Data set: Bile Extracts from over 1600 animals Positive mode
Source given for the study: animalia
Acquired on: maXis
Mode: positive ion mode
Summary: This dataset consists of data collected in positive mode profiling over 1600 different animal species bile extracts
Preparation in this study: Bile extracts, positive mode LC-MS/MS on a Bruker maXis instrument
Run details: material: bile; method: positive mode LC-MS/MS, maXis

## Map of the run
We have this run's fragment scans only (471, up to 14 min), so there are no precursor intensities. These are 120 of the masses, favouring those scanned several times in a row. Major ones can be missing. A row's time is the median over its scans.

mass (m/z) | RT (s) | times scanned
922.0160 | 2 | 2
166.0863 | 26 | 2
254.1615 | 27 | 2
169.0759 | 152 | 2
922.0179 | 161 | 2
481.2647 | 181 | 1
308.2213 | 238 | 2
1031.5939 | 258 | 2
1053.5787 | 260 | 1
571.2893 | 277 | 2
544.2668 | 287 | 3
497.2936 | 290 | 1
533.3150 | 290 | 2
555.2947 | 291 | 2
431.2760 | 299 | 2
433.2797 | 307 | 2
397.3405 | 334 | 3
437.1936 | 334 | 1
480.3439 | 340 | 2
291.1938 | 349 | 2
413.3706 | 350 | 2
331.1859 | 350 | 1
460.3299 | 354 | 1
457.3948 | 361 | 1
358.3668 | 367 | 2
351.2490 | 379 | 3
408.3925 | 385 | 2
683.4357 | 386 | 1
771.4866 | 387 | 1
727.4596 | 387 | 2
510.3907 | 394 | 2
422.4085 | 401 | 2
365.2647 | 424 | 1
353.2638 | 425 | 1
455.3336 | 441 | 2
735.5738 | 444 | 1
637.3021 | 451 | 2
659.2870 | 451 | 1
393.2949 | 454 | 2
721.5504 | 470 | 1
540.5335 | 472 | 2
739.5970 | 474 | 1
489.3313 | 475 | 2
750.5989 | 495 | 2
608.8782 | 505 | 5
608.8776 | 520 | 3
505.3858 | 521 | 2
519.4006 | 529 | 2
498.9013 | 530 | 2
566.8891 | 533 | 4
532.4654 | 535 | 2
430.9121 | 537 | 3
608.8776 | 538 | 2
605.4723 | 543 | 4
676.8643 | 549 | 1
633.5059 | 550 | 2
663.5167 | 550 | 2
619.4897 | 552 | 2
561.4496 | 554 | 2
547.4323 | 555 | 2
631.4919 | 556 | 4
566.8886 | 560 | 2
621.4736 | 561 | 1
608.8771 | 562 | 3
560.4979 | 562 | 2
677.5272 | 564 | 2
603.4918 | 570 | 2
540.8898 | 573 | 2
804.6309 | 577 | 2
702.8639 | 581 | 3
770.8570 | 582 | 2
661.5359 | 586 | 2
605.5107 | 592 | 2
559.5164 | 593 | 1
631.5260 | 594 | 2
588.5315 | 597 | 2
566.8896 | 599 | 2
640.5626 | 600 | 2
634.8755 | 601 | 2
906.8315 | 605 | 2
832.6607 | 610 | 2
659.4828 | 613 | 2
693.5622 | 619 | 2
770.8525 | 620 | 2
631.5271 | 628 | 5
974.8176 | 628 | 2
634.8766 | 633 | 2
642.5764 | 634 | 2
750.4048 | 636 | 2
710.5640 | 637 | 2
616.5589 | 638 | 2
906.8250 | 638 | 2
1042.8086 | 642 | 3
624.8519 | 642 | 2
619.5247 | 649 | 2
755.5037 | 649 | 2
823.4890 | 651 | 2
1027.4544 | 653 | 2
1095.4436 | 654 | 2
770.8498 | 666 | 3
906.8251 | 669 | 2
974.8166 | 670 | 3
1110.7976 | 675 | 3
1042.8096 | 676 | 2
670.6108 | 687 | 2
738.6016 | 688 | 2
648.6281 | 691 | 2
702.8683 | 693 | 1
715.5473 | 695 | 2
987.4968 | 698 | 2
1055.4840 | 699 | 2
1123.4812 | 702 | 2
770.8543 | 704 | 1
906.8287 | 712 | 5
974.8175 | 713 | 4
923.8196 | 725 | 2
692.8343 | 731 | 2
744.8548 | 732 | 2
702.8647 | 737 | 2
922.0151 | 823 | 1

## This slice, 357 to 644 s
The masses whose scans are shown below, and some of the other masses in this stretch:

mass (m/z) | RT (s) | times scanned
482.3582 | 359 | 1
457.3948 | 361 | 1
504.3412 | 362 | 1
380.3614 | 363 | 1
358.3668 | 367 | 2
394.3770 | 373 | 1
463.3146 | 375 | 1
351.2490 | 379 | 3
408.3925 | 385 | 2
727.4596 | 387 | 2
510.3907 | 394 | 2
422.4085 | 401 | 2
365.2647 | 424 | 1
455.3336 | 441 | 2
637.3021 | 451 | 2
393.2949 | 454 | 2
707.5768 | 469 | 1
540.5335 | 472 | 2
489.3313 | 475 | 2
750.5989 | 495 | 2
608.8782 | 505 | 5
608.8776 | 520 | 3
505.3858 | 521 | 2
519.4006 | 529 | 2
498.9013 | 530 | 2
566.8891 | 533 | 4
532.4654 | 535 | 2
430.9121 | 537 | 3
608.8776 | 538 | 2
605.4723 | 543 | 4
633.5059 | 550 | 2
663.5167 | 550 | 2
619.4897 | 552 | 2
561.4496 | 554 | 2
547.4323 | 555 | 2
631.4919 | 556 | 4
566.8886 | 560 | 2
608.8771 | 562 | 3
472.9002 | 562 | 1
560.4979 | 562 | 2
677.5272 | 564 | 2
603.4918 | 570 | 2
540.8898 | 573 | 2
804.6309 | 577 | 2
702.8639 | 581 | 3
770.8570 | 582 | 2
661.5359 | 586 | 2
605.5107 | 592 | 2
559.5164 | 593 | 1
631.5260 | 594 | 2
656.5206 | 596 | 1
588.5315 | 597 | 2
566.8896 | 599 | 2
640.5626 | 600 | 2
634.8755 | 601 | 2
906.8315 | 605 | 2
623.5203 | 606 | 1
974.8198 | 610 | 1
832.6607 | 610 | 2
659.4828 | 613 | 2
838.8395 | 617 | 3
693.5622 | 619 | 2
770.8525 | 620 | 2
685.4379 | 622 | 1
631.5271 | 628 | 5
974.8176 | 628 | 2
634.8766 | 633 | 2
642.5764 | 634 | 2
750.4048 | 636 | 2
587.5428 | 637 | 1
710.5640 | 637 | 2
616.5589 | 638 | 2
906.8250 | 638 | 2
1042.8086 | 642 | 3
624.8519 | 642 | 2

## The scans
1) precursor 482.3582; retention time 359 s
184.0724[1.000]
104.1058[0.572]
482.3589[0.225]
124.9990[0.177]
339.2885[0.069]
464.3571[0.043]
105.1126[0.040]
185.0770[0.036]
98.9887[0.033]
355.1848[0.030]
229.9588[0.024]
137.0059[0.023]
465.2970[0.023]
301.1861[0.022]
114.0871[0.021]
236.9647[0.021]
Likely the lipid LPC O-16:0 (C24H52NO6P, [M+H]+).
Fragment ions: 104.1058 C5H14NO+; 124.9990 C2H6O4P+; 184.0724 C5H15NO4P+; 339.2885 C21H39O3+; 482.3589 precursor

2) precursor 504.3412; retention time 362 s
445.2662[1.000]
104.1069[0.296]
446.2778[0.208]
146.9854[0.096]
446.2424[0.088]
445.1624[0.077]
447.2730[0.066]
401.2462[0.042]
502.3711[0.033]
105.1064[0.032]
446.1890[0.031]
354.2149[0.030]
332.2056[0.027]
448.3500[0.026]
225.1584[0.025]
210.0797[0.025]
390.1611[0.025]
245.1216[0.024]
Comes out with scan 1, and the two masses fit one molecule, C24H52NO6P, as [M+H]+ there and [M+Na]+ here. Likely the lipid LPC O-16:0 (C24H52NO6P, [M+Na]+). Another ion of the same compound would help confirm this.
Fragment ions: 104.1069 C5H14NO+; 445.2662 C21H43NaO6P+ (C3H9N lost)

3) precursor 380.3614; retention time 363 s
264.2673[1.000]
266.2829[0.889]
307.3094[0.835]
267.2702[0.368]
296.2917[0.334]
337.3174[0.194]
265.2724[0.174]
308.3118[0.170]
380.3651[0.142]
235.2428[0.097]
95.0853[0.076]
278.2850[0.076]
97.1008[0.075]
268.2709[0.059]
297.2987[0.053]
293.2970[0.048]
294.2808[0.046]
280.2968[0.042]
Fragments with one fitting formula: 97.1008 C7H13+, 95.0853 C7H11+. Formula candidates: C23H46N3O+, score 0.31. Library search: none.

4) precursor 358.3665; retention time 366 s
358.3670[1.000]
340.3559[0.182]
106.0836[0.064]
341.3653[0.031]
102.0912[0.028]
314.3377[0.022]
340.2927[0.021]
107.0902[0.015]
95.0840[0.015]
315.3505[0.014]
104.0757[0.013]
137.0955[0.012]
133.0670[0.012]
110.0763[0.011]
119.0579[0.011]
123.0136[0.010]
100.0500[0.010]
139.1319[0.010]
The ion is C22H48NO2+. A better scan would help confirm this.
Fragment ions: 95.0840 C7H11+; 102.0912 C5H12NO+; 314.3377 C20H44NO+ (C2H4O lost); 340.3559 C22H46NO+ (H2O lost); 358.3670 precursor
Chance of each structure for C22H44O2 [M+NH4]+: behenic-acid, CCCCCCCCCCCCCCCCCCCCCC(=O)O 12%; other 88%

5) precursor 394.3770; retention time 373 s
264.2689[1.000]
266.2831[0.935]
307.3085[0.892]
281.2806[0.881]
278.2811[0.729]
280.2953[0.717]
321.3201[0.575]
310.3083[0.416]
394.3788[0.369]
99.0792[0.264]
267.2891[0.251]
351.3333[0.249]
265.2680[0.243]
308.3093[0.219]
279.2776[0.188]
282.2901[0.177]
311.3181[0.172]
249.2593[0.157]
Formula candidates: C24H48N3O+, score 0.27. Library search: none.

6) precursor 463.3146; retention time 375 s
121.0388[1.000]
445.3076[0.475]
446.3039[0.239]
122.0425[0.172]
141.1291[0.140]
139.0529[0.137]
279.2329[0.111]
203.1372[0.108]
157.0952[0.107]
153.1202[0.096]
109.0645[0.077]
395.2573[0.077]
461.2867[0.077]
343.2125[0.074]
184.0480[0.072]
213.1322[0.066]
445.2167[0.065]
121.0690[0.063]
Ion formula probably C26H43N2O5+.
Fragment ions: 109.0645 C7H9O+; 121.0388 C6H5N2O+; 139.0529 C11H7+; 157.0952 C7H13N2O2+; 203.1372 C9H19N2O3+; 279.2329 C18H31O2+ (C8H12N2O3 lost); 445.3076 C26H41N2O4+ (H2O lost)

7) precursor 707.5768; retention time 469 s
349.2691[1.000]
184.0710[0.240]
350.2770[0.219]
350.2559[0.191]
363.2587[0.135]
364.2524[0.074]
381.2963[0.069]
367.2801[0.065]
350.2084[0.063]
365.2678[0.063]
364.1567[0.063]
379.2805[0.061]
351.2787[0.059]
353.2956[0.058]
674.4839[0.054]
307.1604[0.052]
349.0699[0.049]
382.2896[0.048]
Formula candidates: C38H79N2O9+, score 0.12. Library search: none.

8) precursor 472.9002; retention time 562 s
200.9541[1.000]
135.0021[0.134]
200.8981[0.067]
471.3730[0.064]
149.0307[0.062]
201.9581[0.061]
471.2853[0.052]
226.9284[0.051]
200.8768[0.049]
Reads as inorganic or metal-containing ion. A better scan would help confirm this.

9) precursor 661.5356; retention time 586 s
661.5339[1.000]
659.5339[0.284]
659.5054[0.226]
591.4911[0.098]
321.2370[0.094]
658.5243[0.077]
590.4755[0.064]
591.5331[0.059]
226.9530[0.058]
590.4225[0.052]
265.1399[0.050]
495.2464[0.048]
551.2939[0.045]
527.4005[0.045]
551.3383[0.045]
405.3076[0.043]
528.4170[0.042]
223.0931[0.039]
Ion formula probably C41H73O6+. A better scan would help confirm this.

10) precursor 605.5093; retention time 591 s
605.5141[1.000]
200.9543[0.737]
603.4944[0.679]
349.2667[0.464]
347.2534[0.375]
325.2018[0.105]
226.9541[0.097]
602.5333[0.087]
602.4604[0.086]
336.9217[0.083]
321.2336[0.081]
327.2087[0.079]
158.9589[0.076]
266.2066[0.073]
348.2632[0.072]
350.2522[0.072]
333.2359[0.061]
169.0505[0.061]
Ion formula probably C38H69O5+. Another ion of the same compound would help confirm this.

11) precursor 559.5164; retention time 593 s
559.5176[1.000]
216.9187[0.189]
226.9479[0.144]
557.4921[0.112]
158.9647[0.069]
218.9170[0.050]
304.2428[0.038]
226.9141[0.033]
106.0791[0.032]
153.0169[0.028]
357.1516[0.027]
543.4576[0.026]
Reads as inorganic or metal-containing ion. A better scan would help confirm this.

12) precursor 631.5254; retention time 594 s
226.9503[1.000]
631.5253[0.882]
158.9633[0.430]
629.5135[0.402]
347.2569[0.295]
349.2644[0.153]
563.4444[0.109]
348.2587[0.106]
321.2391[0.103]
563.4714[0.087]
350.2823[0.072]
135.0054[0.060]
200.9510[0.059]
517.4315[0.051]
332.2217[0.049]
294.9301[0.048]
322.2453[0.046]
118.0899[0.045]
Reads as inorganic or metal-containing ion. A better scan would help confirm this.

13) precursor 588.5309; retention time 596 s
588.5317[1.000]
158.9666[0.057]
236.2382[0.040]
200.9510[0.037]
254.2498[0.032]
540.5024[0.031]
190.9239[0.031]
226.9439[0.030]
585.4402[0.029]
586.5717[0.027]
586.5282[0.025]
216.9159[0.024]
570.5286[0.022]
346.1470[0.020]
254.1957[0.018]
Ion formula probably C38H70NO3+. A better scan would help confirm this.

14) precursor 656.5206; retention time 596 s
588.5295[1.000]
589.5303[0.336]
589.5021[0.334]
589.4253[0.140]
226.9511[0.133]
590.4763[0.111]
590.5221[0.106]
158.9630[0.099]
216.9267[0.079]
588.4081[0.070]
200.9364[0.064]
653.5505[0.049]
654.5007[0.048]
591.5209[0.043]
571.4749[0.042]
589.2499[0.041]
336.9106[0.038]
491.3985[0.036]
Reads as inorganic or metal-containing ion. A better scan would help confirm this.

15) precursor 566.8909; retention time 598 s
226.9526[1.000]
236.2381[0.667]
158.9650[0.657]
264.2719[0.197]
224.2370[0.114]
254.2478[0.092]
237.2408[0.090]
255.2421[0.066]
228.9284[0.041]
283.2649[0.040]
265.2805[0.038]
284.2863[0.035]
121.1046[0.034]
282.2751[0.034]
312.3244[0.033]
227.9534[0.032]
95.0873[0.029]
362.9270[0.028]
Reads as salt cluster ion. A better scan would help confirm this.

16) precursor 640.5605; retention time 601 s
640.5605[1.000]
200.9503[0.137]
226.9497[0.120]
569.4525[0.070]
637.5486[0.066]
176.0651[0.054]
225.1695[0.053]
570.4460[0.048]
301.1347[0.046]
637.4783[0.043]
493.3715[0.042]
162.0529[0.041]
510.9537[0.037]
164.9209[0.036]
Ion formula probably C40H75NNaO3+. Another ion of the same compound would help confirm this.

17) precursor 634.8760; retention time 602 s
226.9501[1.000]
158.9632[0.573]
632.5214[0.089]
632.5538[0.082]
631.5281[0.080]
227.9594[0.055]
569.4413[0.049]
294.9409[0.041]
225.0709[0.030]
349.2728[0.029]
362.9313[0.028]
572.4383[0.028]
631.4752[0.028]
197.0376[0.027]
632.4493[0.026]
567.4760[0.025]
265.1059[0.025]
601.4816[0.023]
Reads as salt cluster ion. A better scan would help confirm this.

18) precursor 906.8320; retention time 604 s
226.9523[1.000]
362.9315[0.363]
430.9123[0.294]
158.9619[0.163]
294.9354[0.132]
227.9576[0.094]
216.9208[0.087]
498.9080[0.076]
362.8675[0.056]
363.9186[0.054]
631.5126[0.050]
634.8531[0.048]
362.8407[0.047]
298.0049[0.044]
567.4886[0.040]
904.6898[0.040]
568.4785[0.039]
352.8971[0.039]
Reads as salt cluster ion. A better scan would help confirm this.

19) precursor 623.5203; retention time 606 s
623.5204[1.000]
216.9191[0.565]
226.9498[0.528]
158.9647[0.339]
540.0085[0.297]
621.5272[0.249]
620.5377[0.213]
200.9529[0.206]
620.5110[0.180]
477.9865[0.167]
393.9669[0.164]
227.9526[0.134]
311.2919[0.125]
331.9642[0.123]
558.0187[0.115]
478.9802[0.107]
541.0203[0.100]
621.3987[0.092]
Reads as inorganic or metal-containing ion. A better scan would help confirm this.

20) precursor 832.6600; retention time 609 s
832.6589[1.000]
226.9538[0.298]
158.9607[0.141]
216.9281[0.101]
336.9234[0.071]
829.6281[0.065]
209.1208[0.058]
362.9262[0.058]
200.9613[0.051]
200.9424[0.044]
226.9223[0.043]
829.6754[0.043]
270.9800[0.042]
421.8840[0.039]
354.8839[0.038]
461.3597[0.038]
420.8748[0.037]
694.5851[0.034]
Ion formula probably C48H91NNaO8+. Another ion of the same compound would help confirm this.

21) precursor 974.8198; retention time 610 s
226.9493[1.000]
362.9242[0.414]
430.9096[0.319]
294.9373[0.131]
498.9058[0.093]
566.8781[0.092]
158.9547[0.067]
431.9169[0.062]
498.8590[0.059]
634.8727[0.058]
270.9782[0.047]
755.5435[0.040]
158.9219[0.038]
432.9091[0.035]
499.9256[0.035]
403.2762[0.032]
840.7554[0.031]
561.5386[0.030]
Reads as salt cluster ion.

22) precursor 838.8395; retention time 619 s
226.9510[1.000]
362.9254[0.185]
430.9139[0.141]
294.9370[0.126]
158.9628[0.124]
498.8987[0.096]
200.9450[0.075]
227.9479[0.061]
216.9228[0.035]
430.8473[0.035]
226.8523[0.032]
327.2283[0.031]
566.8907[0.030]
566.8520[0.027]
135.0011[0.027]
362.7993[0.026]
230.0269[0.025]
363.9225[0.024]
Reads as salt cluster ion.

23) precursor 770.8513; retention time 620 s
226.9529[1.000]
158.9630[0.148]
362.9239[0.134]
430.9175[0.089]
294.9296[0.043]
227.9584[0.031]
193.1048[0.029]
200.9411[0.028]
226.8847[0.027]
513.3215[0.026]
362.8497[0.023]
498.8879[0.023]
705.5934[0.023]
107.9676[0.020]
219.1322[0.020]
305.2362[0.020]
Reads as salt cluster ion.

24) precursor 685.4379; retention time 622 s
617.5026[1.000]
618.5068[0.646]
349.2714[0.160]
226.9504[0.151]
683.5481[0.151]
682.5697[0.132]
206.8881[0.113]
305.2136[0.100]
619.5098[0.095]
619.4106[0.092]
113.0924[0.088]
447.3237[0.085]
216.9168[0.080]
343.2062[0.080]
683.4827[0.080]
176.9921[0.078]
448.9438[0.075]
Reads as siloxane background ion. A better scan would help confirm this.

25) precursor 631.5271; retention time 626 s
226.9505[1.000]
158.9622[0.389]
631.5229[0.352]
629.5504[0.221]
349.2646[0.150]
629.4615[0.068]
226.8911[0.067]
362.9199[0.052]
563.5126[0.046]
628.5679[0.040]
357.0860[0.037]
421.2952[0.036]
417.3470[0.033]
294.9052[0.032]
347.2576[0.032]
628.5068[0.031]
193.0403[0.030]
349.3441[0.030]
Reads as inorganic or metal-containing ion.

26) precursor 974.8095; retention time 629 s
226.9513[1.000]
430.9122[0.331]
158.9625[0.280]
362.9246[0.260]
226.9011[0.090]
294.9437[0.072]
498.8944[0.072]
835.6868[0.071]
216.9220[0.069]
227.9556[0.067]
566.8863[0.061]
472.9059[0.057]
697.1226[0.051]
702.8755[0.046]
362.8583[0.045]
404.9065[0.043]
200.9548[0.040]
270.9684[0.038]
Reads as salt cluster ion.

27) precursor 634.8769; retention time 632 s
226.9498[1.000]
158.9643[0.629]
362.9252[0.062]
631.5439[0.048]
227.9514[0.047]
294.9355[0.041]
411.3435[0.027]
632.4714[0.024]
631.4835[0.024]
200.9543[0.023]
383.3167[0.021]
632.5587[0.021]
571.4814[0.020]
Reads as salt cluster ion.

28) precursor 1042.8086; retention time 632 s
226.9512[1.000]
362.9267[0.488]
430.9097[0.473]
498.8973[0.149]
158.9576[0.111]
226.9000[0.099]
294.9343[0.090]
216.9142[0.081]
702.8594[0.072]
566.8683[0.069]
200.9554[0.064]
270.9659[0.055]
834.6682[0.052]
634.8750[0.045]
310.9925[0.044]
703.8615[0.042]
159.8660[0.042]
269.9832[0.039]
Ion formula probably C64H109NNaO8+. Another ion of the same compound would help confirm this. Much of the strong signal is not assigned to this ion.

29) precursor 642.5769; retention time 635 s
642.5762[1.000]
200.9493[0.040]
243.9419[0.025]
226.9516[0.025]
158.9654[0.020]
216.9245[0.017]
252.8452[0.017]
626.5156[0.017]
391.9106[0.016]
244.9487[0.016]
Ion formula probably C42H76NO3+. A better scan would help confirm this.

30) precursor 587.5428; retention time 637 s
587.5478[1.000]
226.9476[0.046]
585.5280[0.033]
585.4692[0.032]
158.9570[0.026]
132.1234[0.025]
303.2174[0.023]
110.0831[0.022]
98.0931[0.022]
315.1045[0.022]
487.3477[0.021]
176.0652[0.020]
Reads as inorganic or metal-containing ion. A better scan would help confirm this.

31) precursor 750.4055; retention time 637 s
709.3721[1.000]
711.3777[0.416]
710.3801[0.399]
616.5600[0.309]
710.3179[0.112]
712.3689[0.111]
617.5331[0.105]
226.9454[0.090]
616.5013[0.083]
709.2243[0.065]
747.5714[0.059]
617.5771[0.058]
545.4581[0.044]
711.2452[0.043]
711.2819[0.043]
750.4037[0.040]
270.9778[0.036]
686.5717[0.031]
Formula candidates: C39H60NO13+, score 0.16. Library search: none.

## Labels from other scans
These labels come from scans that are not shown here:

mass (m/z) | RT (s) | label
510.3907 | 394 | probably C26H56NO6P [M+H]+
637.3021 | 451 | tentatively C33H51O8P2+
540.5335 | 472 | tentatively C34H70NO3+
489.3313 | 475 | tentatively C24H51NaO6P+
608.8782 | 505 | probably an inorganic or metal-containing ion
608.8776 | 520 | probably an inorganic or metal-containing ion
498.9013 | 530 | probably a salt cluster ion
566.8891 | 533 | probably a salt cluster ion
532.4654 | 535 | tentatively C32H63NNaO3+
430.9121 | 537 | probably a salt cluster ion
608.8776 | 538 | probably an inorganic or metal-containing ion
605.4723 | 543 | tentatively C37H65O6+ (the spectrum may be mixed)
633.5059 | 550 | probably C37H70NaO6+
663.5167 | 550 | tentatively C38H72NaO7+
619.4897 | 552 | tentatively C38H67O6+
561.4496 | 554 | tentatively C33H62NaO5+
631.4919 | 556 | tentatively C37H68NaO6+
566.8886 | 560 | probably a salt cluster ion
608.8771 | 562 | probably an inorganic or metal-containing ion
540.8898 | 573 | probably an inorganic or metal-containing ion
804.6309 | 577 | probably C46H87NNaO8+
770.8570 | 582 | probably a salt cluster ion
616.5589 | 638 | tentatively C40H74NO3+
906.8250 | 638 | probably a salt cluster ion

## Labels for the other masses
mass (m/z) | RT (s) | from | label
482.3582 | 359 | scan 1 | likely LPC O-16:0, C24H52NO6P [M+H]+
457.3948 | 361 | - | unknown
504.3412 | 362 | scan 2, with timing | probably [M+Na]+ of the molecule that gives 482.3582 (likely LPC O-16:0)
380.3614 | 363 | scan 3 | unknown
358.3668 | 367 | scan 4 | probably C22H48NO2+
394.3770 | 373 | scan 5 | unknown
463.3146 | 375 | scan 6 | tentatively C26H43N2O5+
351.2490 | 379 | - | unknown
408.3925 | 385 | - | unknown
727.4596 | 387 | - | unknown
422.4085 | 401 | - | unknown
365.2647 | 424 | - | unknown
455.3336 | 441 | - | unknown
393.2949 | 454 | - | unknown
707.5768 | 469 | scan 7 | unknown
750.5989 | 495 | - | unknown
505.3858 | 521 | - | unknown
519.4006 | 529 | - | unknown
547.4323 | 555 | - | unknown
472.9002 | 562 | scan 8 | probably an inorganic or metal-containing ion
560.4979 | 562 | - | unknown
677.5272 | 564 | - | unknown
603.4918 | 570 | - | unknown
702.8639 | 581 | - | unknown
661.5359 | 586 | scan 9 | tentatively C41H73O6+
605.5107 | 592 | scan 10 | tentatively C38H69O5+
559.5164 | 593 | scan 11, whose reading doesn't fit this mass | unknown
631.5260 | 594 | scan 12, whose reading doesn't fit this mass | unknown
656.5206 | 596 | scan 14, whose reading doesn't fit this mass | unknown
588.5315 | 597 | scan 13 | tentatively C38H70NO3+
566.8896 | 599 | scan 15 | probably a salt cluster ion
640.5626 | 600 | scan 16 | tentatively C40H75NNaO3+
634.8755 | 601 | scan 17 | probably a salt cluster ion
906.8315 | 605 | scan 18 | probably a salt cluster ion
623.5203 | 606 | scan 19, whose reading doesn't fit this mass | unknown
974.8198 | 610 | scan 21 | probably a salt cluster ion
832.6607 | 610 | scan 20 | tentatively C48H91NNaO8+
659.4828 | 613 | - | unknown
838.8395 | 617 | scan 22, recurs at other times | probably a salt cluster ion (perhaps background, or a peak's tail)
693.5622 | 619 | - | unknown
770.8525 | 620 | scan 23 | probably a salt cluster ion
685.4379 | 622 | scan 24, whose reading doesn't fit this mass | unknown
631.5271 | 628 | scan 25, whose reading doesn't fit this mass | unknown
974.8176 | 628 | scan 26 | probably a salt cluster ion
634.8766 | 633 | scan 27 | probably a salt cluster ion
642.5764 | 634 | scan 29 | tentatively C42H76NO3+
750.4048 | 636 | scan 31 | unknown
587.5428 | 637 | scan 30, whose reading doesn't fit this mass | unknown
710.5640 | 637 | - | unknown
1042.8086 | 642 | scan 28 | tentatively C64H109NNaO8+ (the spectrum may be mixed)
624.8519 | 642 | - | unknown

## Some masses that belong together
- At 359 s, 2 masses probably come from one molecule, likely LPC O-16:0 (C24H52NO6P): 482.3582 [M+H]+ and 504.3412 [M+Na]+.